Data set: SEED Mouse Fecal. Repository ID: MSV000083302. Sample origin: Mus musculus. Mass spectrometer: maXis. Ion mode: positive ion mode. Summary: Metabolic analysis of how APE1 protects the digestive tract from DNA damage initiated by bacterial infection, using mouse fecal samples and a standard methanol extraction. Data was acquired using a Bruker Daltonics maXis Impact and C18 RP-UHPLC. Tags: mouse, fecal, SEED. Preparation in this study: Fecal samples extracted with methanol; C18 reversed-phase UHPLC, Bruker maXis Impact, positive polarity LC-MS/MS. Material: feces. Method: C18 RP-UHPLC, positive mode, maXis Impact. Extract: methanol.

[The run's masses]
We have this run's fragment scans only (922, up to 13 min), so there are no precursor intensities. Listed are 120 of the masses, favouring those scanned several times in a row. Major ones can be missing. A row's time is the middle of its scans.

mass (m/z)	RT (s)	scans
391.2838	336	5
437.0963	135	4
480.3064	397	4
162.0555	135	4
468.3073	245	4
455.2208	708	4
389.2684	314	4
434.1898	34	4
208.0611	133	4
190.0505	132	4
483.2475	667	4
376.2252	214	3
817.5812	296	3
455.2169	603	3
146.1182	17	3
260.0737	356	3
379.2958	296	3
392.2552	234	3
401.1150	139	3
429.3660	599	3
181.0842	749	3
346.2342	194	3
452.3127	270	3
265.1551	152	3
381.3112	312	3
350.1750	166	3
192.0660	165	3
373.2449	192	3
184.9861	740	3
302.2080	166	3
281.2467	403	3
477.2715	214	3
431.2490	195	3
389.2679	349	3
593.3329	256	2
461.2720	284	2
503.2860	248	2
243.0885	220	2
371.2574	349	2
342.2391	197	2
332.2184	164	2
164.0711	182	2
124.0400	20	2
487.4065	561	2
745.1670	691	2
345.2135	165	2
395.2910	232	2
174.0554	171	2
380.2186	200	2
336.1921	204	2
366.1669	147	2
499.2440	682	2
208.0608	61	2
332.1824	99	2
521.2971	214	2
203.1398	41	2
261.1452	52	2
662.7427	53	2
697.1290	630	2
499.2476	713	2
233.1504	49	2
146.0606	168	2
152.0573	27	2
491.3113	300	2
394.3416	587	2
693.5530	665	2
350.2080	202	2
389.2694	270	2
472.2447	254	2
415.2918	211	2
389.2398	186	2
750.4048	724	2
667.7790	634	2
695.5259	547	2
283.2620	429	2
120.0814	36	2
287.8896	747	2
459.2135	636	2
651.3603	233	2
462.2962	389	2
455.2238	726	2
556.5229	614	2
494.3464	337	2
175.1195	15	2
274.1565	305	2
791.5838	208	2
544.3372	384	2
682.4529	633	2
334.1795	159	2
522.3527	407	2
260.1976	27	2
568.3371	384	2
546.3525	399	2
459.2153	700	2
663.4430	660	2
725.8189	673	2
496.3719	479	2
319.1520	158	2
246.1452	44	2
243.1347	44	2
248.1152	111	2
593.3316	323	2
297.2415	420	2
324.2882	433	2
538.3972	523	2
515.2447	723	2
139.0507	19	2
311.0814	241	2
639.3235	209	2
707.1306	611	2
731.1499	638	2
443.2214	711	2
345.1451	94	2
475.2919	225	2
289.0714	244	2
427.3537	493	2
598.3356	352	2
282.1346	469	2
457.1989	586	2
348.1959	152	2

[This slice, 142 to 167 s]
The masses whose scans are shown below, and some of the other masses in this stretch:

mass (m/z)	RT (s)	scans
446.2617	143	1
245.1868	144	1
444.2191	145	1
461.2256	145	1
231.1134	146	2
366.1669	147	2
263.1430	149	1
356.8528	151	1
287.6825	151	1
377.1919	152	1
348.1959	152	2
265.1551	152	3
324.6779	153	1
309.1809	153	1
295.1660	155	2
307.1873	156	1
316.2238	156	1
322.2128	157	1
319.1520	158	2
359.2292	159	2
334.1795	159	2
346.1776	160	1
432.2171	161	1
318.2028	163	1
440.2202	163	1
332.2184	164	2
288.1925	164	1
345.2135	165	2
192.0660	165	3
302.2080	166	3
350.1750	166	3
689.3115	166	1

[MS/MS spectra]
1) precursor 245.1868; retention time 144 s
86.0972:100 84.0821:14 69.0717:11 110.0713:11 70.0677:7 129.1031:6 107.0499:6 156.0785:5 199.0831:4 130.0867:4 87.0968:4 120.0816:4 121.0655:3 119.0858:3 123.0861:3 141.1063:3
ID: Tentatively Leucylleucine, CC(C)CC(N)C(=O)NC(CC(C)C)C(=O)O or a related isomer (C12H24N2O3, [M+H]+). Likely class: Carboxylic acids and derivatives.
Candidates for C12H24N2O3 [M+H]+, with the chance of each:
11% Leucylleucine, CC(C)CC(N)C(=O)NC(CC(C)C)C(=O)O
6% Isoleucylisoleucine, CCC(C)C(N)C(=O)NC(C(=O)O)C(C)CC
6% H-Leu-Ile-OH, CCC(C)C(NC(=O)C(N)CC(C)C)C(=O)O
3% H-Ile-Leu-OH, CCC(C)C(N)C(=O)NC(CC(C)C)C(=O)O
74% none of these
Fragment ions:
69.0717 C5H9+ (loss of C7H16N2O3)
84.0821 C5H10N+ (loss of C7H15NO3)
86.0972 C5H12N+ (loss of C7H13NO3)
107.0499 C7H7O+
129.1031 C6H13N2O+ (loss of C6H12O2)

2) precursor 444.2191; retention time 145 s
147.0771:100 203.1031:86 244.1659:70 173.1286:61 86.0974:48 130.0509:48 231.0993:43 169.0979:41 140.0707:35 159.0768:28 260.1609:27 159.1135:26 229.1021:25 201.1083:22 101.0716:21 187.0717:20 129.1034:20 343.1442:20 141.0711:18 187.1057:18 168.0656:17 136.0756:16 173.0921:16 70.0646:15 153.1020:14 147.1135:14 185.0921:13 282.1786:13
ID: Fragments with one fitting formula: 101.0716 C4H9N2O+, 86.0974 C5H12N+, 70.0646 C4H8N+. Often a marker: 86.0974 (leucine or isoleucine immonium); isomers are possible. Ranked ion formulas (unconfirmed): C16H34N3O11+, score 0.10. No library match.

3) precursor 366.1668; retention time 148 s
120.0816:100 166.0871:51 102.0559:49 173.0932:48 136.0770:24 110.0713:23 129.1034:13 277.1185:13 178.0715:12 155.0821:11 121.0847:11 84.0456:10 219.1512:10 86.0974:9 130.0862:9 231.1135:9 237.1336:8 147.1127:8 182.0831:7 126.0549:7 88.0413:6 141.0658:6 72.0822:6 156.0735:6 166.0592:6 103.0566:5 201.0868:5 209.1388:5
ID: Tentatively Ala-Phe-Glu, CC(N)C(=O)NC(Cc1ccccc1)C(=O)NC(CCC(=O)O)C(=O)O or a related isomer (C17H23N3O6, [M+H]+).
Fragment ions:
72.0822 C4H10N+
84.0456 C4H6NO+
86.0974 C5H12N+
88.0413 C3H6NO2+
102.0559 C4H8NO2+
110.0713 C5H8N3+
120.0816 C8H10N+
126.0549 C6H8NO2+
129.1034 C6H13N2O+
130.0862 C6H12NO2+
136.0770 C8H10NO+
141.0658 C6H9N2O2+
147.1127 C6H15N2O2+
155.0821 C7H11N2O2+
166.0871 C9H12NO2+
173.0932 C7H13N2O3+ (loss of C10H11NO3)
178.0715 C6H12NO5+ (loss of C11H12N2O)
182.0831 C9H12NO3+ (loss of C8H12N2O3)
201.0868 C8H13N2O4+ (loss of C9H11NO2)
219.1512 C13H19N2O+ (loss of C4H5NO5)
231.1135 C13H15N2O2+ (loss of C4H9NO4)
277.1185 C14H17N2O4+ (loss of C3H7NO2)

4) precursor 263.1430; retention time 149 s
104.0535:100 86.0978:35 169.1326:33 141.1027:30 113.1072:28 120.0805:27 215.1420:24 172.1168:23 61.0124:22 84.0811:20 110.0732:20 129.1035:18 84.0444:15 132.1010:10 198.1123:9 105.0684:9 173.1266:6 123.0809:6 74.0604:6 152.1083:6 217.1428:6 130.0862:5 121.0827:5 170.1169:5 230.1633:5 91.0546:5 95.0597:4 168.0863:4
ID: Ion C11H23N2O3S+, likely [M+H]+ of C11H22N2O3S; structure open.
Candidates for C11H22N2O3S [M+H]+, with the chance of each:
29% methionylisoleucine, CCC(C)C(NC(=O)C(N)CCSC)C(=O)O
71% none of these
Fragment ions:
61.0124 C2H5S+
74.0604 C3H8NO+ (loss of C8H15NO2S)
84.0444 C4H6NO+ (loss of C7H17NO2S)
84.0811 C5H10N+ (loss of C6H13NO3S)
86.0978 C5H12N+ (loss of C6H11NO3S)
91.0546 C7H7+
95.0597 C5H7N2+
104.0535 C4H10NS+ (loss of C7H13NO3)
105.0684 C8H9+
113.1072 C6H13N2+ (loss of C5H10O3S)
120.0805 C8H10N+
123.0809 C8H11O+
129.1035 C6H13N2O+ (loss of C5H10O2S)
130.0862 C6H12NO2+ (loss of C5H11NOS)
132.1010 C6H14NO2+ (loss of C5H9NOS)
141.1027 C7H13N2O+ (loss of C4H10O2S)
152.1083 C9H14NO+
168.0863 C9H14NS+
169.1326 C9H17N2O+ (loss of C2H6O2S)
170.1169 C9H16NO2+ (loss of C2H7NOS)
172.1168 C9H18NS+ (loss of C2H5NO3)
198.1123 C10H16NO3+

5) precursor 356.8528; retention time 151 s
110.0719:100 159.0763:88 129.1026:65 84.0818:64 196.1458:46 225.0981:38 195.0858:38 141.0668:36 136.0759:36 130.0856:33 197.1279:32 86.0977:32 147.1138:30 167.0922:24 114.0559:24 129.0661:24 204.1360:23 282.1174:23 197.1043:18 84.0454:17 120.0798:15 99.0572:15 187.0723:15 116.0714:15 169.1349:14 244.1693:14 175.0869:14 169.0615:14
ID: Fragments with one fitting formula: 116.0714 C5H10NO2+, 114.0559 C5H8NO2+, 99.0572 C4H7N2O+, 86.0977 C5H12N+, 84.0818 C5H10N+, 84.0454 C4H6NO+. Often a marker: 84.0818 (lysine or pipecolate immonium), 84.0454 (glutamate or glutamine fragment); isomers are possible. No confident formula. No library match.

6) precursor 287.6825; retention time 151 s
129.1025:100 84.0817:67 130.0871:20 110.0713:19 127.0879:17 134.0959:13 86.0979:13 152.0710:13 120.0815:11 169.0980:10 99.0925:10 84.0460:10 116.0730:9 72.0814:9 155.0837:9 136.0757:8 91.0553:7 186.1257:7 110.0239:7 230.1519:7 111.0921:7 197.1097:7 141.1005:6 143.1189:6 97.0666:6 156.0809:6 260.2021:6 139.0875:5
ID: Fragments with one fitting formula: 86.0979 C5H12N+, 84.0817 C5H10N+, 84.0460 C4H6NO+, 72.0814 C4H10N+. Often a marker: 84.0817 (lysine or pipecolate immonium); isomers are possible. No confident formula. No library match.

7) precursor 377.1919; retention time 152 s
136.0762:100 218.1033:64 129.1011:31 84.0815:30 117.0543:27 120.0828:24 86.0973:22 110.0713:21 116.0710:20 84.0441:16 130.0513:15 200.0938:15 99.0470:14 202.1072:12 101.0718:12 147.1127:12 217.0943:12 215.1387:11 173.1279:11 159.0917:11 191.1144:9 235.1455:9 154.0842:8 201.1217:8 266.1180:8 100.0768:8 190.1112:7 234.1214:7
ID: Ion C16H29N2O8+, likely [M+H]+ of C16H28N2O8; structure open. This scan alone may not settle the call.
Fragment ions:
84.0441 C4H6NO+
84.0815 C5H10N+
86.0973 C5H12N+
100.0768 C5H10NO+
101.0718 C4H9N2O+
116.0710 C5H10NO2+
117.0543 C5H9O3+
120.0828 C8H10N+
129.1011 C6H13N2O+
130.0513 C5H8NO3+
136.0762 C8H10NO+
147.1127 C6H15N2O2+
159.0917 C10H11N2+
173.1279 C8H17N2O2+
200.0938 C9H14NO4+ (loss of C7H15NO4)
201.1217 C9H17N2O3+ (loss of C7H12O5)
202.1072 C9H16NO4+ (loss of C7H13NO4)
215.1387 C10H19N2O3+ (loss of C6H10O5)
218.1033 C9H16NO5+ (loss of C7H13NO3)
235.1455 C13H19N2O2+

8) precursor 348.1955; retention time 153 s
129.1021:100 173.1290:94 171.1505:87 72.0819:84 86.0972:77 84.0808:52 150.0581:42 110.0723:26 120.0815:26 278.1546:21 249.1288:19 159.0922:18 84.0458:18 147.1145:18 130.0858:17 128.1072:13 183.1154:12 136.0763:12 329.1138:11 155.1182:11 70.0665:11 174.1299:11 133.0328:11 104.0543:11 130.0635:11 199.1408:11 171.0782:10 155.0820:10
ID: Ion C15H30N3O4S+, likely [M+H]+ of C15H29N3O4S; structure open. This scan alone may not settle the call.
Candidates for C15H29N3O4S [M+H]+, with the chance of each:
43% Val-Val-Met, CSCCC(NC(=O)C(NC(=O)C(N)C(C)C)C(C)C)C(=O)O
57% none of these
Fragment ions:
70.0665 C4H8N+
72.0819 C4H10N+
84.0458 C4H6NO+
84.0808 C5H10N+
86.0972 C5H12N+
104.0543 C4H10NS+
110.0723 C5H8N3+
120.0815 C8H10N+
128.1072 C7H14NO+
129.1021 C6H13N2O+
130.0858 C6H12NO2+
133.0328 C5H9O2S+
136.0763 C8H10NO+
147.1145 C6H15N2O2+
150.0581 C5H12NO2S+ (loss of C10H18N2O2)
155.0820 C7H11N2O2+ (loss of C8H19NO2S)
155.1182 C8H15N2O+ (loss of C7H15NO3S)
159.0922 C10H11N2+
171.0782 C7H11N2O3+ (loss of C8H19NOS)
171.1505 C9H19N2O+ (loss of C6H11NO3S)
173.1290 C8H17N2O2+ (loss of C7H13NO2S)
183.1154 C14H15+
249.1288 C10H21N2O3S+ (loss of C5H9NO)
278.1546 C11H24N3O3S+ (loss of C4H6O)

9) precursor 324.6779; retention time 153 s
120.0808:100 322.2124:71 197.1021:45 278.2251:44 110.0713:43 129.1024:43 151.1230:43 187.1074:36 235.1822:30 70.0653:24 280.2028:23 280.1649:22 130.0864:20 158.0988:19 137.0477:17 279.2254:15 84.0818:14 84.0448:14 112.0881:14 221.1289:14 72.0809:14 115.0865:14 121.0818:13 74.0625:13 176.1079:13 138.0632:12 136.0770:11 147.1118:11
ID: Fragments with one fitting formula: 115.0865 C5H11N2O+, 84.0818 C5H10N+, 72.0809 C4H10N+, 70.0653 C4H8N+. Often a marker: 70.0653 (proline immonium); isomers are possible. No confident formula. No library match.

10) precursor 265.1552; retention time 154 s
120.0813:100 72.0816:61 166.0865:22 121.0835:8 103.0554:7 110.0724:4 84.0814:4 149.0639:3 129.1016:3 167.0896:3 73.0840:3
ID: Ion C14H21N2O3+, likely [M+H]+ of C14H20N2O3; structure open.
Candidates for C14H20N2O3 [M+H]+, with the chance of each:
10% Valylphenylalanine, CC(C)C(N)C(=O)NC(Cc1ccccc1)C(=O)O
90% none of these
Fragment ions:
72.0816 C4H10N+ (loss of C10H11NO3)
84.0814 C5H10N+ (loss of C9H11NO3)
103.0554 C8H7+ (loss of C6H14N2O3)
120.0813 C8H10N+ (loss of C6H11NO3)
166.0865 C9H12NO2+ (loss of C5H9NO)

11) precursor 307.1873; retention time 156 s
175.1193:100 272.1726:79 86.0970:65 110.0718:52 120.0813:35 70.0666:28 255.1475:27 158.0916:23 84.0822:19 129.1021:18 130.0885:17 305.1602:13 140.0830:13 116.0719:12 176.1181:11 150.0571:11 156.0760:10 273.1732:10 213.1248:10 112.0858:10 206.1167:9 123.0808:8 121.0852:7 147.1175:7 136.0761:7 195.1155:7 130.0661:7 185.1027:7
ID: Fragments with one fitting formula: 116.0719 C5H10NO2+, 86.0970 C5H12N+, 84.0822 C5H10N+, 70.0666 C4H8N+. Often a marker: 86.0970 (leucine or isoleucine immonium), 84.0822 (lysine or pipecolate immonium), 70.0666 (proline immonium); isomers are possible. No confident formula. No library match.

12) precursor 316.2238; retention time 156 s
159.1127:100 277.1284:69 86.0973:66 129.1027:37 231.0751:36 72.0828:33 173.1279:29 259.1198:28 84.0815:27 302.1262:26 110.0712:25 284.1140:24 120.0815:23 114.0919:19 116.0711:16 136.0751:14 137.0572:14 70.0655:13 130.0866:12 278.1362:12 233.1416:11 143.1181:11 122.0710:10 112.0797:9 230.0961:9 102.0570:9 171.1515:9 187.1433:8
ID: Ion C15H30N3O4+, likely [M+H]+ of C15H29N3O4; structure open. This scan alone may not settle the call.
Fragment ions:
70.0655 C4H8N+
72.0828 C4H10N+
84.0815 C5H10N+
86.0973 C5H12N+
102.0570 C4H8NO2+
110.0712 C5H8N3+
114.0919 C6H12NO+
116.0711 C5H10NO2+
120.0815 C8H10N+
122.0710 C6H8N3+
129.1027 C6H13N2O+ (loss of C9H17NO3)
130.0866 C6H12NO2+ (loss of C9H18N2O2)
136.0751 C8H10NO+
137.0572 C3H9N2O4+ (loss of C12H21N)
143.1181 C7H15N2O+ (loss of C8H15NO3)
159.1127 C7H15N2O2+ (loss of C8H15NO2)
171.1515 C9H19N2O+ (loss of C6H11NO3)
173.1279 C8H17N2O2+ (loss of C7H13NO2)
187.1433 C9H19N2O2+ (loss of C6H11NO2)

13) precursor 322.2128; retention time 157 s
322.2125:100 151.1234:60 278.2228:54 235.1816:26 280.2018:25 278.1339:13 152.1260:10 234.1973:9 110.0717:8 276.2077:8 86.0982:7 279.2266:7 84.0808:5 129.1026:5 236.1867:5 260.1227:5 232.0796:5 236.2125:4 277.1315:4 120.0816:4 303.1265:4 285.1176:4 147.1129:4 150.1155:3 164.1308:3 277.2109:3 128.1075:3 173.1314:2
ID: Best ion formula, uncertain: C17H28N3O3+. This scan alone may not settle the call.
Fragment ions:
84.0808 C5H10N+
86.0982 C5H12N+
110.0717 C5H8N3+
120.0816 C8H10N+
128.1075 C7H14NO+ (loss of C10H14N2O2)
129.1026 C6H13N2O+ (loss of C11H15NO2)
147.1129 C6H15N2O2+ (loss of C11H13NO)
151.1234 C9H15N2+ (loss of C8H13NO3)
173.1314 C13H17+ (loss of C4H11N3O3)
234.1973 C14H24N3+ (loss of C3H4O3)
235.1816 C14H23N2O+ (loss of C3H5NO2)
236.2125 C14H26N3+ (loss of C3H2O3)
276.2077 C16H26N3O+ (loss of CH2O2)
278.2228 C16H28N3O+ (loss of CO2)
280.2018 C15H26N3O2+ (loss of C2H2O)
322.2125 C17H28N3O3+ precursor

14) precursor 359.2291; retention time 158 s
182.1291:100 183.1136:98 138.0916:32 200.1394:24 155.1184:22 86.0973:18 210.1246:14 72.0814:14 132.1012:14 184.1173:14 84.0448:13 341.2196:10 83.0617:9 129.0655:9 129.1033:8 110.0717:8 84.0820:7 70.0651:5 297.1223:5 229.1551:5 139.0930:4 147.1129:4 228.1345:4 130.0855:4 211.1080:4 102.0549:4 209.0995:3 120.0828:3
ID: Tentatively Gln-Val-Leu, CC(C)CC(NC(=O)C(NC(=O)C(N)CCC(N)=O)C(C)C)C(=O)O or a related isomer (C16H30N4O5, [M+H]+).
Candidates for C16H30N4O5 [M+H]+, with the chance of each:
37% Gln-Val-Leu, CC(C)CC(NC(=O)C(NC(=O)C(N)CCC(N)=O)C(C)C)C(=O)O
11% Gln-Val-Ile, CCC(C)C(NC(=O)C(NC(=O)C(N)CCC(N)=O)C(C)C)C(=O)O
52% none of these
Fragment ions:
70.0651 C4H8N+
72.0814 C4H10N+
83.0617 C4H7N2+
84.0448 C4H6NO+
84.0820 C5H10N+
86.0973 C5H12N+
110.0717 C5H8N3+
129.0655 C5H9N2O2+
129.1033 C6H13N2O+
132.1012 C6H14NO2+
138.0916 C8H12NO+
147.1129 C6H15N2O2+
155.1184 C8H15N2O+
182.1291 C9H16N3O+ (loss of C7H15NO4)
183.1136 C9H15N2O2+ (loss of C7H16N2O3)
200.1394 C9H18N3O2+ (loss of C7H13NO3)
210.1246 C10H16N3O2+ (loss of C6H15NO3)
228.1345 C10H18N3O3+ (loss of C6H13NO2)
229.1551 C11H21N2O3+ (loss of C5H10N2O2)
341.2196 C16H29N4O4+ (loss of H2O)

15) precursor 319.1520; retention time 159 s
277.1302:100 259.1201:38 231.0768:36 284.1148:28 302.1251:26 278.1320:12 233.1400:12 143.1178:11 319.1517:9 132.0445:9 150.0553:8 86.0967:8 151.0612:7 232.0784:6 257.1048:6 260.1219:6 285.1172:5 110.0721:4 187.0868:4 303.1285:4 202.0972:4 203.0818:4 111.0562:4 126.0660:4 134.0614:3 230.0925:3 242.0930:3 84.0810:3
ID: Best ion formula, uncertain: C14H19N6O3+. This scan alone may not settle the call.
Fragment ions:
86.0967 C5H12N+
110.0721 C5H8N3+
132.0445 C8H6NO+ (loss of C6H13N5O2)
143.1178 C7H15N2O+ (loss of C7H4N4O2)
150.0553 C8H8NO2+ (loss of C6H11N5O)
151.0612 C6H7N4O+ (loss of C8H12N2O2)
187.0868 C11H11N2O+ (loss of C3H8N4O2)
231.0768 C12H11N2O3+ (loss of C2H8N4)
233.1400 C12H17N4O+ (loss of C2H2N2O2)
257.1048 C13H13N4O2+ (loss of CH6N2O)
259.1201 C13H15N4O2+ (loss of CH4N2O)
277.1302 C13H17N4O3+ (loss of CH2N2)
284.1148 C14H14N5O2+ (loss of H2O + NH3)
302.1251 C14H16N5O3+ (loss of NH3)
319.1517 C14H19N6O3+ precursor

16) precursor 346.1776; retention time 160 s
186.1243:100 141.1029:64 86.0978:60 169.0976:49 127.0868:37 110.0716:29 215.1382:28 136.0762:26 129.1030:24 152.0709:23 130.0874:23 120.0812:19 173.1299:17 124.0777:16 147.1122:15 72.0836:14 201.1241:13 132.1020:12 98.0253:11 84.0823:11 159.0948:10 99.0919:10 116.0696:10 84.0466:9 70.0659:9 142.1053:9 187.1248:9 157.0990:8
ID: Fragments with one fitting formula: 124.0777 C7H10NO+, 116.0696 C5H10NO2+, 99.0919 C5H11N2+, 98.0253 C4H4NO2+, 86.0978 C5H12N+, 84.0823 C5H10N+, 70.0659 C4H8N+. Often a marker: 86.0978 (leucine or isoleucine immonium); isomers are possible. No confident formula. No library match.

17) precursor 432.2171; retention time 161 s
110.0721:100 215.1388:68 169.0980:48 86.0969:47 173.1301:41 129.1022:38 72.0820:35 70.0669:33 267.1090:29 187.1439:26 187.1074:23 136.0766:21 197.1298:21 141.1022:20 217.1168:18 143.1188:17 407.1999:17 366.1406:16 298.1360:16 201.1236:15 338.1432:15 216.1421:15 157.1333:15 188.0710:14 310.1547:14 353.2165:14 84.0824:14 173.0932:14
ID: Fragments with one fitting formula: 86.0969 C5H12N+, 84.0824 C5H10N+, 72.0820 C4H10N+, 70.0669 C4H8N+. Often a marker: 86.0969 (leucine or isoleucine immonium), 70.0669 (proline immonium); isomers are possible. No confident formula. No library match.

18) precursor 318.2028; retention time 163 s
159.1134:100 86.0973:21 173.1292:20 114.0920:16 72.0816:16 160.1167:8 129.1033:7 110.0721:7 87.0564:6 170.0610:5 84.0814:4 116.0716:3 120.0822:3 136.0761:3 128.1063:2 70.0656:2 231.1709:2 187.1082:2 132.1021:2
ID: Ion C14H28N3O5+, likely [M+H]+ of C14H27N3O5; structure open. Likely class: Carboxylic acids and derivatives.
Candidates for C14H27N3O5 [M+H]+, with the chance of each:
20% Ser-Val-Ile, CCC(C)C(NC(=O)C(NC(=O)C(N)CO)C(C)C)C(=O)O
15% Ser-Val-Leu, CC(C)CC(NC(=O)C(NC(=O)C(N)CO)C(C)C)C(=O)O
7% Ser-Leu-Val, CC(C)CC(NC(=O)C(N)CO)C(=O)NC(C(=O)O)C(C)C
58% none of these
Fragment ions:
72.0816 C4H10N+
86.0973 C5H12N+
87.0564 C3H7N2O+
110.0721 C5H8N3+
114.0920 C6H12NO+
129.1033 C6H13N2O+ (loss of C8H15NO4)
159.1134 C7H15N2O2+ (loss of C7H13NO3)
170.0610 C11H8NO+
173.1292 C8H17N2O2+ (loss of C6H11NO3)

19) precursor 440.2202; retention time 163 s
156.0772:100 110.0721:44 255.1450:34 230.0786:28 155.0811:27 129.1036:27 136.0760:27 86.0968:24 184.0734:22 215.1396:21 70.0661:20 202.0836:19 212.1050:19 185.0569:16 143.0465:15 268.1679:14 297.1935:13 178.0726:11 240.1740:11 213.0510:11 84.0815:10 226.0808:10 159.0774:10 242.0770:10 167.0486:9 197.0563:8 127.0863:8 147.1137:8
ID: Fragments with one fitting formula: 86.0968 C5H12N+, 84.0815 C5H10N+, 70.0661 C4H8N+. Often a marker: 70.0661 (proline immonium); isomers are possible. No confident formula. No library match.

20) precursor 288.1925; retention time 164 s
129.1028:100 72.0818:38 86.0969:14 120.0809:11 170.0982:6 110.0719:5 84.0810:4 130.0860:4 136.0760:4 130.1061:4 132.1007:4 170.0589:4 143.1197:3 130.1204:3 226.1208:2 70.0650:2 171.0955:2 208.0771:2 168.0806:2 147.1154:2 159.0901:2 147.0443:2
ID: Ion C13H26N3O4+, likely [M+H]+ of C13H25N3O4; structure open. This scan alone may not settle the call.
Candidates for C13H25N3O4 [M+H]+, with the chance of each:
6% Val-Gly-Ile, CCC(C)C(NC(=O)CNC(=O)C(N)C(C)C)C(=O)O
4% Val-Gly-Leu, CC(C)CC(NC(=O)CNC(=O)C(N)C(C)C)C(=O)O
90% none of these
Fragment ions:
72.0818 C4H10N+
84.0810 C5H10N+
86.0969 C5H12N+
110.0719 C5H8N3+ (loss of C8H18O4)
120.0809 C8H10N+
129.1028 C6H13N2O+ (loss of C7H13NO3)
130.0860 C6H12NO2+ (loss of C7H14N2O2)
170.0982 C12H12N+

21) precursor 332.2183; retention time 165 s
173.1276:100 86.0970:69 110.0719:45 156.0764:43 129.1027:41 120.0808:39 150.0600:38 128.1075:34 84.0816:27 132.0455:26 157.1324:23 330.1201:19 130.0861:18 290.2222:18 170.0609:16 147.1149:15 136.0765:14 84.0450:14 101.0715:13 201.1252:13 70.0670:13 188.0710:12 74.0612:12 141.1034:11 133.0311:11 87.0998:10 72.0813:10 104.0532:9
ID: Ion C15H30N3O5+, likely [M+H]+ of C15H29N3O5; structure open. This scan alone may not settle the call.
Candidates for C15H29N3O5 [M+H]+, with the chance of each:
17% Thr-Val-Ile, CCC(C)C(NC(=O)C(NC(=O)C(N)C(C)O)C(C)C)C(=O)O
16% Thr-Val-Leu, CC(C)CC(NC(=O)C(NC(=O)C(N)C(C)O)C(C)C)C(=O)O
67% none of these
Fragment ions:
70.0670 C4H8N+
72.0813 C4H10N+
74.0612 C3H8NO+
84.0450 C4H6NO+
84.0816 C5H10N+
86.0970 C5H12N+
101.0715 C4H9N2O+
110.0719 C5H8N3+
120.0808 C8H10N+
128.1075 C7H14NO+
129.1027 C6H13N2O+
130.0861 C6H12NO2+
132.0455 C8H6NO+
136.0765 C8H10NO+
141.1034 C7H13N2O+ (loss of C8H17NO4)
147.1149 C6H15N2O2+ (loss of C9H15NO3)
156.0764 C6H10N3O2+ (loss of C9H20O3)
157.1324 C8H17N2O+ (loss of C7H13NO4)
170.0609 C11H8NO+
173.1276 C8H17N2O2+ (loss of C7H13NO3)
201.1252 C9H17N2O3+ (loss of C6H13NO2)

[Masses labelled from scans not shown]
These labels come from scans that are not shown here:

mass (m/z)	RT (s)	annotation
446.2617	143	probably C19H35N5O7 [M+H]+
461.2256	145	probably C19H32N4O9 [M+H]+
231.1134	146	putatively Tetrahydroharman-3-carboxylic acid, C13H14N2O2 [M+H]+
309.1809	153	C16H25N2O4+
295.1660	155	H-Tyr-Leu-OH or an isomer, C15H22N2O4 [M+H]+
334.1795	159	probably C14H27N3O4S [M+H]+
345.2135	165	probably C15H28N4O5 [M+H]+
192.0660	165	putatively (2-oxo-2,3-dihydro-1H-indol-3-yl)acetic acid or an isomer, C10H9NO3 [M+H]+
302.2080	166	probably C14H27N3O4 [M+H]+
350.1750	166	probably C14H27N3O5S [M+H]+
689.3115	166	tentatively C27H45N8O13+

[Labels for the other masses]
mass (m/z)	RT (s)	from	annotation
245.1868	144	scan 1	tentatively Leucylleucine or an isomer, C12H24N2O3 [M+H]+
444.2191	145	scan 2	unknown
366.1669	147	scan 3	tentatively Ala-Phe-Glu or an isomer, C17H23N3O6 [M+H]+
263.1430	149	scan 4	probably C11H22N2O3S [M+H]+
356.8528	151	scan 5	unknown
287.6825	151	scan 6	unknown
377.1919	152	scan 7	probably C16H28N2O8 [M+H]+
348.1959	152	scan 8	probably C15H29N3O4S [M+H]+
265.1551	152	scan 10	probably C14H20N2O3 [M+H]+
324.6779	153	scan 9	unknown
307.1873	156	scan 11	unknown
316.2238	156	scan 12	probably C15H29N3O4 [M+H]+
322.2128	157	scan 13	tentatively C17H28N3O3+
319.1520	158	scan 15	tentatively C14H19N6O3+
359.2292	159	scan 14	tentatively Gln-Val-Leu or an isomer, C16H30N4O5 [M+H]+
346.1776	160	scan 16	unknown
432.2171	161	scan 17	unknown
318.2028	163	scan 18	probably C14H27N3O5 [M+H]+
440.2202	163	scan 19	unknown
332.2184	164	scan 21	probably C15H29N3O5 [M+H]+
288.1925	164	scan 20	probably C13H25N3O4 [M+H]+